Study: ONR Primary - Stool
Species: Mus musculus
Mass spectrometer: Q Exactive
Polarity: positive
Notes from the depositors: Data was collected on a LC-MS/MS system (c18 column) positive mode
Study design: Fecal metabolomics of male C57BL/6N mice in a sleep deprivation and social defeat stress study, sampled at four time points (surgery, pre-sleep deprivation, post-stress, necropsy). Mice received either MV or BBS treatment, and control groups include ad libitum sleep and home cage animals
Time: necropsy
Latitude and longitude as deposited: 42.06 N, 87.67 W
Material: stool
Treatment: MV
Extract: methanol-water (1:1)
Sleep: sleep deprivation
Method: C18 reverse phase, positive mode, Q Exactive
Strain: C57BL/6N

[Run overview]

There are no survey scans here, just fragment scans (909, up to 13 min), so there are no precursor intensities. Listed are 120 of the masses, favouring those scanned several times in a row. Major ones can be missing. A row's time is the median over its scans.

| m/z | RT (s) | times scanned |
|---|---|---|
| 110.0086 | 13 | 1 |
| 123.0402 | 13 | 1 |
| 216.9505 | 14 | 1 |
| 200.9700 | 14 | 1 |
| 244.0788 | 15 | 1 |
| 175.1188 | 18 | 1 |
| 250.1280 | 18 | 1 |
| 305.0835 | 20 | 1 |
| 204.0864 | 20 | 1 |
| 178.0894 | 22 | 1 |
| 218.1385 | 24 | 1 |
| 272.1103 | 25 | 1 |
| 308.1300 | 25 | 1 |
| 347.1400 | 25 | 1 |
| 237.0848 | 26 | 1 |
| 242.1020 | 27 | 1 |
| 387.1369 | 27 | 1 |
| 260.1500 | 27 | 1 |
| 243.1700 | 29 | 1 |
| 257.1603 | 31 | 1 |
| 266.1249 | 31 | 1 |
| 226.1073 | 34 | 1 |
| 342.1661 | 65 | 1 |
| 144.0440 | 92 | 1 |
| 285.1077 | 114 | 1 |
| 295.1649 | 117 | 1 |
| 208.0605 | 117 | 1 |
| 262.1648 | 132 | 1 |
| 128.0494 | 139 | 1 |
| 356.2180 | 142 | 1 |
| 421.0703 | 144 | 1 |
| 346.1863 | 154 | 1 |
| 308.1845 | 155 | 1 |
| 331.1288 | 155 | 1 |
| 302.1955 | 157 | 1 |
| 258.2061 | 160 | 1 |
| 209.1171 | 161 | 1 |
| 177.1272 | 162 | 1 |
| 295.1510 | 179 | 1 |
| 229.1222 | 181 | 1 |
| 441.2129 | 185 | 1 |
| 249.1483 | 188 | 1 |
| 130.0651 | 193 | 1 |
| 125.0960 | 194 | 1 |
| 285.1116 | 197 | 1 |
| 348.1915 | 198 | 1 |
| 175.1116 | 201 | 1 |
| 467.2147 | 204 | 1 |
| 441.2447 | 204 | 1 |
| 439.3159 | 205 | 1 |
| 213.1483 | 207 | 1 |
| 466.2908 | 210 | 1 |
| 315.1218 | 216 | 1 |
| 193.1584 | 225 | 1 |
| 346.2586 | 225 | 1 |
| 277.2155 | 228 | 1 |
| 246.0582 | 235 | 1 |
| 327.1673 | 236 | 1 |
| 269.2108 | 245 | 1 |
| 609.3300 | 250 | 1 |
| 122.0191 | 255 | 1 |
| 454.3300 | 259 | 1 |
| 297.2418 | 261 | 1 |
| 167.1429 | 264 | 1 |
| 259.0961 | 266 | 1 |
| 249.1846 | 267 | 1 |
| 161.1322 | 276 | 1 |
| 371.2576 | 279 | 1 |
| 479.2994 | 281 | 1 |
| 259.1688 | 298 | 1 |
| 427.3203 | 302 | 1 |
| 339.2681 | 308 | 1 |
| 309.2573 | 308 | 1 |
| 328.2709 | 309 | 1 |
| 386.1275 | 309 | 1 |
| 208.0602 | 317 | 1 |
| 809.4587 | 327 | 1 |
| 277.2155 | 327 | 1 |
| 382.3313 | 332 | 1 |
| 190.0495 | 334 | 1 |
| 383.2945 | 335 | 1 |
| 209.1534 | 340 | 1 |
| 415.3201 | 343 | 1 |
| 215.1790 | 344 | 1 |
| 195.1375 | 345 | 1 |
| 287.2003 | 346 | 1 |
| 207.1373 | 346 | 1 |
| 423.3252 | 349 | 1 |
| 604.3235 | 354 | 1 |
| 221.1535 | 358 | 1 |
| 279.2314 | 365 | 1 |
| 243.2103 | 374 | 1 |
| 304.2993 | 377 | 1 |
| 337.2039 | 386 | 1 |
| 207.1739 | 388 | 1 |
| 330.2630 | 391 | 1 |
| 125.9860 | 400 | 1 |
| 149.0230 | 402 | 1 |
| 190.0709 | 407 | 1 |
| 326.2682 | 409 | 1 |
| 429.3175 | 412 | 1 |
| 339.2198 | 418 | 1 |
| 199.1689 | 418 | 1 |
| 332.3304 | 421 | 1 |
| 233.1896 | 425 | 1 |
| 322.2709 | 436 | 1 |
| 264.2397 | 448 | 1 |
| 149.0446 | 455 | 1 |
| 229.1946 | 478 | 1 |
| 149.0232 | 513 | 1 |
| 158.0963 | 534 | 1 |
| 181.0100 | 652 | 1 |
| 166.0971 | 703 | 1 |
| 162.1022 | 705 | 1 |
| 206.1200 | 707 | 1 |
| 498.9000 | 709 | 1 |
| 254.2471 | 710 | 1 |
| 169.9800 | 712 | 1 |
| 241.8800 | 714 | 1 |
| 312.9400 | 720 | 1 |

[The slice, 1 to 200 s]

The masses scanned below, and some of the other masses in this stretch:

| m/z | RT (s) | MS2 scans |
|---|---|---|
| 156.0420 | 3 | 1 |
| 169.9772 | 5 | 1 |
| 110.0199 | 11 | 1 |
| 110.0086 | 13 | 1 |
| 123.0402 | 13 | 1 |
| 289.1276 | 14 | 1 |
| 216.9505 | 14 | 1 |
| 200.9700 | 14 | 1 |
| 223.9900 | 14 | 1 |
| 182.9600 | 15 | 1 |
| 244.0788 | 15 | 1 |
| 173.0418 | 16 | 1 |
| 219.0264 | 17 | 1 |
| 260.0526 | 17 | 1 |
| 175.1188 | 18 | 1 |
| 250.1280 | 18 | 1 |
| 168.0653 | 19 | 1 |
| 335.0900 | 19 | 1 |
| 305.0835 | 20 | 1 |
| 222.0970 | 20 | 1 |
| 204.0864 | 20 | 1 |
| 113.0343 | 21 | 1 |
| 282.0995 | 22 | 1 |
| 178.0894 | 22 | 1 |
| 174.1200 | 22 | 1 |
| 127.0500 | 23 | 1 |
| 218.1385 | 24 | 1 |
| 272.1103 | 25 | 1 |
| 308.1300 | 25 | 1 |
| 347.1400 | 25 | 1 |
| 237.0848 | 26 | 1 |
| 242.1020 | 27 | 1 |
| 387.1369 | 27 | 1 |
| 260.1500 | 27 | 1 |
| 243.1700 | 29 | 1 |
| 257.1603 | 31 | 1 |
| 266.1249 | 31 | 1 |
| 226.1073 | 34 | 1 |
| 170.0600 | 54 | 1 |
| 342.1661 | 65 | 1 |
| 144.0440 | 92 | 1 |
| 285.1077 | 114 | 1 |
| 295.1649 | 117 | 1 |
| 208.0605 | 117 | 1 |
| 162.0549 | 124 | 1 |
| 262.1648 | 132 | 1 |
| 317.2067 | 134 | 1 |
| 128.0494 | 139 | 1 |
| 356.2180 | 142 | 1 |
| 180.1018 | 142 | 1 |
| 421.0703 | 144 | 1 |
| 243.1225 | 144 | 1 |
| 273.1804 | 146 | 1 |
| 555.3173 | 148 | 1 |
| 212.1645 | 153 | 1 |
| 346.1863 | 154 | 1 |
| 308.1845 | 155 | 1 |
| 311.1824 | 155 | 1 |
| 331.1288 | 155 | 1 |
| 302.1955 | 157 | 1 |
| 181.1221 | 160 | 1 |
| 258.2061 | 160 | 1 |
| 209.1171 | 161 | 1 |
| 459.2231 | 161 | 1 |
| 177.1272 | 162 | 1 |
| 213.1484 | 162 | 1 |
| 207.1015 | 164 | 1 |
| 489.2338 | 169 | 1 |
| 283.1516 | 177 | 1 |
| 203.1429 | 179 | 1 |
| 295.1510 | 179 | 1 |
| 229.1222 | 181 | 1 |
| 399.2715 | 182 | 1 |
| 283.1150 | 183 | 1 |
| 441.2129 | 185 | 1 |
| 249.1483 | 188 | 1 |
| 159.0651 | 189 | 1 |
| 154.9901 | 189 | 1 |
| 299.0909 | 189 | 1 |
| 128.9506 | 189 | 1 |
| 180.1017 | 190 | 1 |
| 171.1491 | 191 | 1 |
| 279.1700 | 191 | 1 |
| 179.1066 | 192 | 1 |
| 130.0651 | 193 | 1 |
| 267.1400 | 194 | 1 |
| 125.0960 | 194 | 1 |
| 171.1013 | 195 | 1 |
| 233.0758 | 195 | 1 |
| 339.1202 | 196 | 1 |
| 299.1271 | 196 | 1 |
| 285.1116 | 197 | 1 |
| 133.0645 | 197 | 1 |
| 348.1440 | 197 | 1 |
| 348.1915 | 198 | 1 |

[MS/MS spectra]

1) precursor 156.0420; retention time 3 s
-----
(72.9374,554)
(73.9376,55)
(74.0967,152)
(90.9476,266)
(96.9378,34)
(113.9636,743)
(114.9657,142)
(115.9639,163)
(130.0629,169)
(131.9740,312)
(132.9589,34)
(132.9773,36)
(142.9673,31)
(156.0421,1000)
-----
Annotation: Reads as inorganic or metal-containing ion. A better scan would help confirm this. (p = 0.78)

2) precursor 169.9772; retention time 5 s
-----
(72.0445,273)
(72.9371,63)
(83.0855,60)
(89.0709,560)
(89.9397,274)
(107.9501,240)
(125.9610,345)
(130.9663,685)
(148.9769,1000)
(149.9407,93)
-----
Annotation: Reads as inorganic or metal-containing ion. (p = 0.80)

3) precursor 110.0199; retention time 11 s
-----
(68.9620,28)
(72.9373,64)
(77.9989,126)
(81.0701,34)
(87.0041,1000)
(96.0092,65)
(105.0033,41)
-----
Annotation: Reads as inorganic or metal-containing ion. (p = 0.92)

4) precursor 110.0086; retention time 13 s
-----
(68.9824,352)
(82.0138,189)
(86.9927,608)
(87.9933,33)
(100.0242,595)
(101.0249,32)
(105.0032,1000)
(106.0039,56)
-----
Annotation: Reads as magnesium adduct ion (MgC3H4NO2+). (p = 0.96)

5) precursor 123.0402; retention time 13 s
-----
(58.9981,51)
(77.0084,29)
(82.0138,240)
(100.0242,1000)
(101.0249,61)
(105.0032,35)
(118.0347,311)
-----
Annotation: Reads as magnesium adduct ion (MgC4H7N2O+). (p = 0.89)

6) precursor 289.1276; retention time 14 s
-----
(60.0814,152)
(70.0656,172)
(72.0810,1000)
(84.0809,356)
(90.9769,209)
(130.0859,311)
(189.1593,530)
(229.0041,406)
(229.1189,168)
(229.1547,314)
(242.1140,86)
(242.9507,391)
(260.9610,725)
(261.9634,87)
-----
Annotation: By mass alone: 130.0859 C6H12NO2+, 84.0809 C5H10N+, 72.0810 C4H10N+, 70.0656 C4H8N+, 60.0814 C3H10N+.

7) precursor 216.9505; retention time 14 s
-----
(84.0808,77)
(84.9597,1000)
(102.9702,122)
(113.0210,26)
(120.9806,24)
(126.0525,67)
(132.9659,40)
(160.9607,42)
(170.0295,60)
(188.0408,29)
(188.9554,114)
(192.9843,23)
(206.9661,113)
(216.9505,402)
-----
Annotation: Reads as inorganic or metal-containing ion. (p = 0.80)

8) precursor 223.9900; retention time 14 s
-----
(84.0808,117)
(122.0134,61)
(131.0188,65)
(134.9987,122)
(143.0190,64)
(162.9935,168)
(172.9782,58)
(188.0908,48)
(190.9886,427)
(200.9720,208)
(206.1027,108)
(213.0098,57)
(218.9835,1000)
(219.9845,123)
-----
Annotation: Reads as metal adduct ion. (p = 0.58)

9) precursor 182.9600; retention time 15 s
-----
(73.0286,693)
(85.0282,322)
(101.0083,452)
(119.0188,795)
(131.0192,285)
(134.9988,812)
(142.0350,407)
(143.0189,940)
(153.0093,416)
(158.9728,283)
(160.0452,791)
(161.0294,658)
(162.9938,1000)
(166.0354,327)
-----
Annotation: Not annotated.

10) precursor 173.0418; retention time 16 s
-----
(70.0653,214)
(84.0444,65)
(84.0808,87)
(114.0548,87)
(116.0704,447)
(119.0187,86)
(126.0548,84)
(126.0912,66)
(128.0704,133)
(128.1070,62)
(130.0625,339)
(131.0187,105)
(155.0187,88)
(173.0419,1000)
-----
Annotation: Unknown.

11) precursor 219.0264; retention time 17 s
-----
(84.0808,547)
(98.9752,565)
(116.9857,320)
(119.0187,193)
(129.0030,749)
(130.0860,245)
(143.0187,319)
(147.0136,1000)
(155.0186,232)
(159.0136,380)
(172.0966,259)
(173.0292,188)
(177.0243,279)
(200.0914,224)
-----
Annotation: Not annotated.

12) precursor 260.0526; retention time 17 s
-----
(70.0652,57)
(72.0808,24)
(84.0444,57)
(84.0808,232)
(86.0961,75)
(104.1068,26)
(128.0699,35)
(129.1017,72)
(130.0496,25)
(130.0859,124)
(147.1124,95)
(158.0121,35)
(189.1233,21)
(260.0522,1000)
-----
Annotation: C8H15KNO6+; most likely C8H15NO6 as [M+K]+. No structure assigned. Another ion of the same compound would help confirm this. (p = 0.73).
Assigned peaks:
  m/z 70.0652 C4H8N+ (C4H7KO6 lost)
  m/z 72.0808 C4H10N+ (C4H5KO6 lost)
  m/z 84.0444 C4H6NO+ (C4H9KO5 lost)
  m/z 84.0808 C5H10N+ (C3H5KO6 lost)
  m/z 86.0961 C5H12N+ (C3H3KO6 lost)
  m/z 104.1068 C5H14NO+ (C3HKO5 lost)
  m/z 128.0699 C6H10NO2+ (C2H5KO4 lost)
  m/z 130.0496 C5H8NO3+ (C3H7KO3 lost)
  m/z 130.0859 C6H12NO2+ (C2H3KO4 lost)
  m/z 260.0522 C8H15KNO6+ (precursor)

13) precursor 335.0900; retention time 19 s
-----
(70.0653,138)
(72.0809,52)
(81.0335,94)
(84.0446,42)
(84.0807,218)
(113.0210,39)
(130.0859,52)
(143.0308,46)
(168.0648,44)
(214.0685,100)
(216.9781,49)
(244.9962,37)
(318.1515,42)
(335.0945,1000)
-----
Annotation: By mass alone: 130.0859 C6H12NO2+, 84.0807 C5H10N+, 84.0446 C4H6NO+, 81.0335 C5H5O+, 72.0809 C4H10N+, 70.0653 C4H8N+.

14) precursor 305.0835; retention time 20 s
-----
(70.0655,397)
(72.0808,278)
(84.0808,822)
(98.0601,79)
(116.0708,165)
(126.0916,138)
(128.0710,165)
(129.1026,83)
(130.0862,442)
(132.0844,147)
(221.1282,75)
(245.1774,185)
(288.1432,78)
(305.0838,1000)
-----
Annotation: By mass alone: 98.0601 C5H8NO+, 84.0808 C5H10N+, 72.0808 C4H10N+, 70.0655 C4H8N+.

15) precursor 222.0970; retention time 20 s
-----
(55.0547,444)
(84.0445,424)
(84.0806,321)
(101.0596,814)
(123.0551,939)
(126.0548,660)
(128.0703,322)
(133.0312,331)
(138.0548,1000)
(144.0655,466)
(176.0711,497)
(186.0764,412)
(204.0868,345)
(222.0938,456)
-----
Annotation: Comes out with scan 12, and the two masses fit one molecule, C8H15NO6, as [M+K]+ there and [M+H]+ here. The ion is then C8H16NO6+.
Assigned peaks:
  m/z 55.0547 C4H7+ (C4H9NO6 lost)
  m/z 84.0445 C4H6NO+ (C4H10O5 lost)
  m/z 84.0806 C5H10N+ (C3H6O6 lost)
  m/z 101.0596 C5H9O2+ (C3H7NO4 lost)
  m/z 126.0548 C6H8NO2+
  m/z 128.0703 C6H10NO2+ (C2H6O4 lost)
  m/z 138.0548 C7H8NO2+
  m/z 144.0655 C6H10NO3+ (C2H6O3 lost)
  m/z 186.0764 C8H12NO4+ (2 H2O lost)
  m/z 204.0868 C8H14NO5+ (H2O lost)
Possible structures for C8H15NO6 [M+H]+ (probability):
  N-Acetyl-D-Mannosamine, CC(=O)NC(C=O)C(O)C(O)C(O)CO, p=0.11
  N-acetylglucosamine, CC(=O)NC1C(O)OC(CO)C(O)C1O, p=0.10
  CN(C=O)C1C(O)OC(CO)C(O)C1O, p=0.07
  none of these, p=0.72

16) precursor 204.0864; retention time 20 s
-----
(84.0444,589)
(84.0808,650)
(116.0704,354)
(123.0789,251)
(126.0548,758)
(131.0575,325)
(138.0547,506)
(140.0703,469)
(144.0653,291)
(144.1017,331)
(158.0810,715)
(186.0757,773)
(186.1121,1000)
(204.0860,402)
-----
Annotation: Composition C8H14NO5+; not identified further. (p = 1.00).
Assigned peaks:
  m/z 84.0444 C4H6NO+ (C4H8O4 lost)
  m/z 84.0808 C5H10N+ (C3H4O5 lost)
  m/z 116.0704 C5H10NO2+ (C3H4O3 lost)
  m/z 126.0548 C6H8NO2+ (C2H6O3 lost)
  m/z 138.0547 C7H8NO2+
  m/z 140.0703 C7H10NO2+ (CH2O2 + H2O lost)
  m/z 144.0653 C6H10NO3+ (C2H4O2 lost)
  m/z 158.0810 C7H12NO3+ (CH2O2 lost)
  m/z 186.0757 C8H12NO4+ (H2O lost)
  m/z 204.0860 C8H14NO5+ (precursor)

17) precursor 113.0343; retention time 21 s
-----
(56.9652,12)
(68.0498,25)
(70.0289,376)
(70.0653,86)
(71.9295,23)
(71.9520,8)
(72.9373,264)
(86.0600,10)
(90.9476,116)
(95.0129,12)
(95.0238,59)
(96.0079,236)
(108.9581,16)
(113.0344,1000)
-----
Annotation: Likely Uracil, O=c1cc[nH]c(=O)[nH]1 (C4H4N2O2, [M+H]+). (p = 0.79). Likely class: Diazines.
Assigned peaks:
  m/z 70.0289 C3H4NO+ (HNCO lost)
  m/z 95.0238 C4H3N2O+ (H2O lost)
  m/z 96.0079 C4H2NO2+ (NH3 lost)
  m/z 113.0344 C4H5N2O2+ (precursor)
Possible structures for C4H4N2O2 [M+H]+ (probability):
  Uracil, O=c1cc[nH]c(=O)[nH]1, p=0.79
  none of these, p=0.21

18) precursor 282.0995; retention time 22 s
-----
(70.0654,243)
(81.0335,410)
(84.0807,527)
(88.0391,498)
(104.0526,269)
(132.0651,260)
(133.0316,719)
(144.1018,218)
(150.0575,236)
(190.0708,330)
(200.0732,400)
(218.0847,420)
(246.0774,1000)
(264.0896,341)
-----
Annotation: Tentative composition C10H20NO6S+. (p = 0.59).
Assigned peaks:
  m/z 70.0654 C4H8N+
  m/z 81.0335 C5H5O+
  m/z 84.0807 C5H10N+ (C5H10O6S lost)
  m/z 88.0391 C3H6NO2+ (C7H14O4S lost)
  m/z 104.0526 C4H10NS+ (C6H10O6 lost)
  m/z 132.0651 C5H10NO3+ (C5H10O3S lost)
  m/z 133.0316 C5H9O2S+ (C5H11NO4 lost)
  m/z 144.1018 C7H14NO2+ (C3H6O4S lost)
  m/z 150.0575 C5H12NO2S+ (C5H8O4 lost)
  m/z 190.0708 C7H12NO5+ (C3H8OS lost)
  m/z 200.0732 C9H14NO2S+
  m/z 218.0847 C9H16NO3S+ (CH2O2 + H2O lost)
  m/z 264.0896 C10H18NO5S+ (H2O lost)

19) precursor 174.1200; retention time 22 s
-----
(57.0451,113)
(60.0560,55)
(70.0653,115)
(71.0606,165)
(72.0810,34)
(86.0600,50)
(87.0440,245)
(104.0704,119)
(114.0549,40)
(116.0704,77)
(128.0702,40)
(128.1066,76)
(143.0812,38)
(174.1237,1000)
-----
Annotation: Unassigned.

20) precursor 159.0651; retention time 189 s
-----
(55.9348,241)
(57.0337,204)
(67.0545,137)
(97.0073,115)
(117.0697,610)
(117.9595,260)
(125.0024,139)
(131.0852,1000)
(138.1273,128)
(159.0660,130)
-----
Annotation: Tentative composition C7H11O4+. A better scan would help confirm this.

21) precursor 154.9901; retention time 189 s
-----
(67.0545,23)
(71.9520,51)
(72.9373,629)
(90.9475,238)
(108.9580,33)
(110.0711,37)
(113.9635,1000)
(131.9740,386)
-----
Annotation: Reads as inorganic or metal-containing ion. (p = 0.80)

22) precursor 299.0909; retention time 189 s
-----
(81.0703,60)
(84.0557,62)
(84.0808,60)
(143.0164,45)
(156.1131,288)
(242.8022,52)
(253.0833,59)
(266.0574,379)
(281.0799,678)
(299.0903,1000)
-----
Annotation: Composition C17H15O5+; not identified further. A better scan would help confirm this. (p = 0.97).
Assigned peaks:
  m/z 81.0703 C6H9+
  m/z 266.0574 C16H10O4+•
  m/z 281.0799 C17H13O4+ (H2O lost)
  m/z 299.0903 C17H15O5+ (precursor)

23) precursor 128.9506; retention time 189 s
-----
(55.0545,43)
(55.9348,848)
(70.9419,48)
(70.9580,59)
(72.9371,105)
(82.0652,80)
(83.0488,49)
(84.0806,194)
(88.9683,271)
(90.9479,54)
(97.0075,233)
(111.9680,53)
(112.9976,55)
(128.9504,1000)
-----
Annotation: Reads as inorganic or metal-containing ion. (p = 0.80)

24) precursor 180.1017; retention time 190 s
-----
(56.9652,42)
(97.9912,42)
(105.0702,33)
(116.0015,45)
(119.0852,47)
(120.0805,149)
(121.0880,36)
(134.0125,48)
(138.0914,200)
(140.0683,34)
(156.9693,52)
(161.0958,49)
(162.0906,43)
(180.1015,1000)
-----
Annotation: Composition C10H14NO2+; not identified further. A better scan would help confirm this. (p = 0.97).
Assigned peaks:
  m/z 105.0702 C8H9+ (C2H5NO2 lost)
  m/z 119.0852 C9H11+ (CH3NO2 lost)
  m/z 120.0805 C8H10N+ (C2H4O2 lost)
  m/z 121.0880 C8H11N+•
  m/z 138.0914 C8H12NO+ (C2H2O lost)
  m/z 162.0906 C10H12NO+ (H2O lost)
  m/z 180.1015 C10H14NO2+ (precursor)

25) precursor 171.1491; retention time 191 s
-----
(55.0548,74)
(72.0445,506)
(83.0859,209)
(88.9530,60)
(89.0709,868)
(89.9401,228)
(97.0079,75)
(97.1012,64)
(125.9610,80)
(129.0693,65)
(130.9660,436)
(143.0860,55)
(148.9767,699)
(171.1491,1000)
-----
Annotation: [M+H]+ of C9H18N2O; best candidate, uncertain: 3-Cyclohexyl-1,1-dimethylurea, CN(C)C(=O)NC1CCCCC1. (p = 0.59).
Assigned peaks:
  m/z 55.0548 C4H7+ (C5H12N2O lost)
  m/z 72.0445 C3H6NO+ (C6H13N lost)
  m/z 83.0859 C6H11+ (C3H8N2O lost)
  m/z 89.0709 C3H9N2O+ (C6H10 lost)
  m/z 97.1012 C7H13+ (C2H6N2O lost)
  m/z 171.1491 C9H19N2O+ (precursor)
Possible structures for C9H18N2O [M+H]+ (probability):
  3-Cyclohexyl-1,1-dimethylurea, CN(C)C(=O)NC1CCCCC1, p=0.59
  none of these, p=0.41

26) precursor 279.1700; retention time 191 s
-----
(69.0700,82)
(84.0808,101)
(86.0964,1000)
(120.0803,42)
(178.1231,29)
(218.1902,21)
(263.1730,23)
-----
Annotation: Tentatively H-Ile-Phe, CCC(C)C(N)C(=O)NC(Cc1ccccc1)C(=O)O or a related isomer (C15H22N2O3, [M+H]+). (p = 0.52). Likely class: Carboxylic acids and derivatives.
Assigned peaks:
  m/z 69.0700 C5H9+
  m/z 84.0808 C5H10N+ (C10H13NO3 lost)
  m/z 86.0964 C5H12N+ (C10H11NO3 lost)
  m/z 120.0803 C8H10N+ (C7H13NO3 lost)
Possible structures for C15H22N2O3 [M+H]+ (probability):
  H-Ile-Phe, CCC(C)C(N)C(=O)NC(Cc1ccccc1)C(=O)O, p=0.15
  H-Leu-Phe-OH, CC(C)CC(N)C(=O)NC(Cc1ccccc1)C(=O)O, p=0.04
  none of these, p=0.81

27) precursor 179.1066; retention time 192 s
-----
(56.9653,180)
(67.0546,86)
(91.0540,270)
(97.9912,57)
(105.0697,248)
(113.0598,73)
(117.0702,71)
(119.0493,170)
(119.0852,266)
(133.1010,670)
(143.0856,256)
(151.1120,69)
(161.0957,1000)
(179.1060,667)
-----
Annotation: C11H15O2+; most likely C11H14O2 as [M+H]+. No structure assigned. (p = 0.81).
Assigned peaks:
  m/z 67.0546 C5H7+ (C6H8O2 lost)
  m/z 91.0540 C7H7+ (C4H8O2 lost)
  m/z 105.0697 C8H9+ (C3H6O2 lost)
  m/z 113.0598 C6H9O2+ (C5H6 lost)
  m/z 117.0702 C9H9+ (C2H6O2 lost)
  m/z 119.0493 C8H7O+ (C3H8O lost)
  m/z 119.0852 C9H11+ (C2H4O2 lost)
  m/z 133.1010 C10H13+ (CH2O2 lost)
  m/z 143.0856 C11H11+ (2 H2O lost)
  m/z 151.1120 C10H15O+ (CO lost)
  m/z 161.0957 C11H13O+ (H2O lost)
  m/z 179.1060 C11H15O2+ (precursor)

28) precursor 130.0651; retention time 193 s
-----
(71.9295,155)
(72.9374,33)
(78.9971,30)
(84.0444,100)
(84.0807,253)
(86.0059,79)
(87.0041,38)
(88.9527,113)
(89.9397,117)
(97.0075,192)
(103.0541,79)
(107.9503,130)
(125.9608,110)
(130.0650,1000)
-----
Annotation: Composition C9H8N+; not identified further. A better scan would help confirm this. Much of the strong signal is not assigned to this ion.

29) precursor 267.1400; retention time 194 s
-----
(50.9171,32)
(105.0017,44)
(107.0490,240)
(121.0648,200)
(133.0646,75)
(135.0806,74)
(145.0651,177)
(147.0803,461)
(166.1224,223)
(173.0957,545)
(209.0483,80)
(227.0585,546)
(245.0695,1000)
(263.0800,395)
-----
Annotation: Tentative composition C15H21O4+. What was isolated is the M+2 isotope of that ion.

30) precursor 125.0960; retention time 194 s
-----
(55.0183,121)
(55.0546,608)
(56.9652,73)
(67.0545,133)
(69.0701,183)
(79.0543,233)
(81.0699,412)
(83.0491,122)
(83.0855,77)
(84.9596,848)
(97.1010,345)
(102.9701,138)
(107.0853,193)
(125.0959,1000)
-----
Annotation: C8H13O+; most likely C8H12O as [M+H]+. No structure assigned. (p = 0.78).
Assigned peaks:
  m/z 55.0183 C3H3O+ (C5H10 lost)
  m/z 55.0546 C4H7+ (C4H6O lost)
  m/z 67.0545 C5H7+ (C3H6O lost)
  m/z 69.0701 C5H9+ (C3H4O lost)
  m/z 79.0543 C6H7+ (C2H6O lost)
  m/z 81.0699 C6H9+ (C2H4O lost)
  m/z 83.0491 C5H7O+ (C3H6 lost)
  m/z 83.0855 C6H11+ (C2H2O lost)
  m/z 97.1010 C7H13+ (CO lost)
  m/z 107.0853 C8H11+ (H2O lost)
  m/z 125.0959 C8H13O+ (precursor)

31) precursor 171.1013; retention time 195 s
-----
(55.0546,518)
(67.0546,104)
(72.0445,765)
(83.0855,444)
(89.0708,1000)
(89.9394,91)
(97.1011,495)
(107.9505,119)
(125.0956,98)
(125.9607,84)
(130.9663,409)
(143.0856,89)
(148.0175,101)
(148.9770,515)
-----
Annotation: Composition C9H15O3+; not identified further.

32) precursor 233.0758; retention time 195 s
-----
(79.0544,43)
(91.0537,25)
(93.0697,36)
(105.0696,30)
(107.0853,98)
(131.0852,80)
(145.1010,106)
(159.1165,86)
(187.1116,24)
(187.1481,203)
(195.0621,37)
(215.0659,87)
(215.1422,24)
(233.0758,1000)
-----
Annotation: Losses from the precursor: H2O to 215.0659. By mass alone: 145.1010 C11H13+, 131.0852 C10H11+, 107.0853 C8H11+, 105.0696 C8H9+, 93.0697 C7H9+, 79.0544 C6H7+.

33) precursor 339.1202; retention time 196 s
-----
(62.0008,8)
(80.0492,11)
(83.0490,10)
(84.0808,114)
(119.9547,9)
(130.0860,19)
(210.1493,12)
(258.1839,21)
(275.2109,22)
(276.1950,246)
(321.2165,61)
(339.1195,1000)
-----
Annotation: By mass alone: 130.0860 C6H12NO2+, 84.0808 C5H10N+.

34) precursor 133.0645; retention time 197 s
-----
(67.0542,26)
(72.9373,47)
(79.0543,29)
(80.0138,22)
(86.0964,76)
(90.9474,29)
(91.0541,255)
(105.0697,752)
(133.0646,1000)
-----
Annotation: Losses from the precursor: CO to 105.0697, C2H2O to 91.0541. By mass alone: 105.0697 C8H9+, 91.0541 C7H7+, 86.0964 C5H12N+.

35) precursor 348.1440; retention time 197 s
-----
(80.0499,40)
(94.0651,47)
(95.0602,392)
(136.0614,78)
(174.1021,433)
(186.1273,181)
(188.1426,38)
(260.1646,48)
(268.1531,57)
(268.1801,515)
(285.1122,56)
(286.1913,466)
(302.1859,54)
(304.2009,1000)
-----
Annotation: Composition C18H22NO6+; not identified further. A better scan would help confirm this. Much of the strong signal is not assigned to this ion.

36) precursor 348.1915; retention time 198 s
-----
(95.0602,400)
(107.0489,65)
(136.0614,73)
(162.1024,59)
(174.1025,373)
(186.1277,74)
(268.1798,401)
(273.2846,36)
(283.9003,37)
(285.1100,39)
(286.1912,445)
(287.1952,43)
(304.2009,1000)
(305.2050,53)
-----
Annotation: Tentative formulas, best first: C18H26N3O4+, score 0.59. The first would be C18H25N3O4 as [M+H]+. Under C18H26N3O4+: fragments: 304.2009 C17H26N3O2+, 286.1912 C17H24N3O+, 268.1798 C17H22N3+, 186.1277 C13H16N+, 174.1025 C10H12N3+, 162.1024 C9H12N3+, 107.0489 C7H7O+, 95.0602 C5H7N2+. Losses from the precursor: CO2 to 304.2009.

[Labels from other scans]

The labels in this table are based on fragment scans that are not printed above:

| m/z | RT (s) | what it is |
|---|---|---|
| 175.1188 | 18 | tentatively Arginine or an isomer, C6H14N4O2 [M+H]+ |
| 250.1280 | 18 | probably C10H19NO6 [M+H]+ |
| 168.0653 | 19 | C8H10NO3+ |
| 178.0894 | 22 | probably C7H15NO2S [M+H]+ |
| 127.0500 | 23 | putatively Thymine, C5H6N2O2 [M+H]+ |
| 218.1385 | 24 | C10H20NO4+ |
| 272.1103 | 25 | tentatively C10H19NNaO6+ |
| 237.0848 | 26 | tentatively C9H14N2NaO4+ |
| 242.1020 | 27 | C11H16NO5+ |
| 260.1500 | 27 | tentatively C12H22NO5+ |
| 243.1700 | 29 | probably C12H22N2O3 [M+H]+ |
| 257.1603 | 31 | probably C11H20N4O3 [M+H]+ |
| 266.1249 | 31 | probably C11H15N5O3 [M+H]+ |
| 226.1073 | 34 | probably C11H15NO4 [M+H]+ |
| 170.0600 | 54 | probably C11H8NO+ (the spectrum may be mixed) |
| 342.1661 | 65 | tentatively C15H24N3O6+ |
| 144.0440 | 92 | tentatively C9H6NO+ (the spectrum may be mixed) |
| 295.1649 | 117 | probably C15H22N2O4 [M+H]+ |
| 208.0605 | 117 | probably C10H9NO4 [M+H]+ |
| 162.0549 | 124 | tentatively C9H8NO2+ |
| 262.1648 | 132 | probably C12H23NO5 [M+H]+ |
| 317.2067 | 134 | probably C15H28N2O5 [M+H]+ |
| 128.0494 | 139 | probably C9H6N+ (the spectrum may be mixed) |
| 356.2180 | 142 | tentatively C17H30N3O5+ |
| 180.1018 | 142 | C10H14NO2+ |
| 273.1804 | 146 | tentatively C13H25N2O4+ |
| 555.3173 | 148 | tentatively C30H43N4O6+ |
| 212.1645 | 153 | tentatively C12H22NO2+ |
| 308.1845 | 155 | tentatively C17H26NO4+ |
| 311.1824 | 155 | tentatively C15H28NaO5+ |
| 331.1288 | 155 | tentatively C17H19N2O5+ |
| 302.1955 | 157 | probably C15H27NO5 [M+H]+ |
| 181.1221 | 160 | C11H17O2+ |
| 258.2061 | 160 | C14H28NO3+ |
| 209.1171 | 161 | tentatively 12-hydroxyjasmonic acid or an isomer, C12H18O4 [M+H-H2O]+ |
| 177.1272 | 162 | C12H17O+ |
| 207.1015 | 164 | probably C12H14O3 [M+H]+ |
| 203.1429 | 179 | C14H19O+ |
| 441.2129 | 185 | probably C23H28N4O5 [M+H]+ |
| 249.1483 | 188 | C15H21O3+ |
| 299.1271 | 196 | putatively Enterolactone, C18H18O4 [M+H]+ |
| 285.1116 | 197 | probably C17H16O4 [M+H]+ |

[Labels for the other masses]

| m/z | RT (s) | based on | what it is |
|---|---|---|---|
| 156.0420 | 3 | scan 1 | probably an inorganic or metal-containing ion |
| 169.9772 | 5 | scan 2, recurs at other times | probably an inorganic or metal-containing ion (perhaps background, or a peak's tail) |
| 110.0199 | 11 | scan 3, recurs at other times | probably an inorganic or metal-containing ion (perhaps background, or a peak's tail) |
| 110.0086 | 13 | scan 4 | probably a magnesium adduct ion |
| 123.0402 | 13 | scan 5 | probably a magnesium adduct ion |
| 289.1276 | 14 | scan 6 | not assigned |
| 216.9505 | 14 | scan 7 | probably an inorganic or metal-containing ion |
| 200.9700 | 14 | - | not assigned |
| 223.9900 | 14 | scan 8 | probably a metal adduct ion |
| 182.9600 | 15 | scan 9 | not assigned |
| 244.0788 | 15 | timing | probably [M+Na]+ of the molecule that gives 222.0970 (C8H15NO6) |
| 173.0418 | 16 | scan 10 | not assigned |
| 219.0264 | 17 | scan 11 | not assigned |
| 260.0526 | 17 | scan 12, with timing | probably [M+K]+ of the molecule that gives 222.0970 (C8H15NO6) |
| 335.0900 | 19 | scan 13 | not assigned |
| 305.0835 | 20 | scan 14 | not assigned |
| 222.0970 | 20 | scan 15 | probably C8H15NO6 [M+H]+ |
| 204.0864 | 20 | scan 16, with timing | probably [M+H-H2O]+ of the molecule that gives 222.0970 (C8H15NO6) |
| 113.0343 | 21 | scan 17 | likely Uracil, C4H4N2O2 [M+H]+ |
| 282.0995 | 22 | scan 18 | tentatively C10H20NO6S+ |
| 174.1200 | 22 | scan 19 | not assigned |
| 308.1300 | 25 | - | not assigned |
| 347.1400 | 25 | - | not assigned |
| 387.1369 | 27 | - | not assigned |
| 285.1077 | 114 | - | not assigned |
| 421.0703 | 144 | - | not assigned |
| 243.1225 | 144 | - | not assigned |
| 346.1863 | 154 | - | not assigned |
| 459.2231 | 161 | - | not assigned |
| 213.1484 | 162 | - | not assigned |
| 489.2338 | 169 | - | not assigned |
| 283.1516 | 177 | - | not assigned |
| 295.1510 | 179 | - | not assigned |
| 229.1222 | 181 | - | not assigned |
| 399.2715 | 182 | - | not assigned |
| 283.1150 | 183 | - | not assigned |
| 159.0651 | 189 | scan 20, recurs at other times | tentatively C7H11O4+ (perhaps background, or a peak's tail) |
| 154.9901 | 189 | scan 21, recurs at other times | probably an inorganic or metal-containing ion (perhaps background, or a peak's tail) |
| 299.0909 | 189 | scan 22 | probably C17H15O5+ |
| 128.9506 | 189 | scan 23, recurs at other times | probably an inorganic or metal-containing ion (perhaps background, or a peak's tail) |
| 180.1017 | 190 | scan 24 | probably C10H14NO2+ |
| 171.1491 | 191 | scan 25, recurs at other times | tentatively 3-Cyclohexyl-1,1-dimethylurea, C9H18N2O [M+H]+ (perhaps background, or a peak's tail) |
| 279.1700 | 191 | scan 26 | tentatively H-Ile-Phe or an isomer, C15H22N2O3 [M+H]+ |
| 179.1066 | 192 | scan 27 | probably C11H14O2 [M+H]+ |
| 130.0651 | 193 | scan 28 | probably C9H8N+ (the spectrum may be mixed) |
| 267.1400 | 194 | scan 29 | perhaps an isotope peak of C15H21O4+ |
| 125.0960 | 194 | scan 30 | probably C8H12O [M+H]+ |
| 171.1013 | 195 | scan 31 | probably C9H15O3+ |
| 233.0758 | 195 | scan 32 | not assigned |
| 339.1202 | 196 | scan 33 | not assigned |
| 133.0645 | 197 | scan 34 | not assigned |
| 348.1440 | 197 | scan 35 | probably C18H22NO6+ (the spectrum may be mixed) |
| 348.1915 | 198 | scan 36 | not assigned |

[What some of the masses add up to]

- At 20 s, 4 masses probably come from one molecule, C8H15NO6: 222.0970 [M+H]+, 244.0788 [M+Na]+, 260.0526 [M+K]+ and 204.0864 [M+H-H2O]+.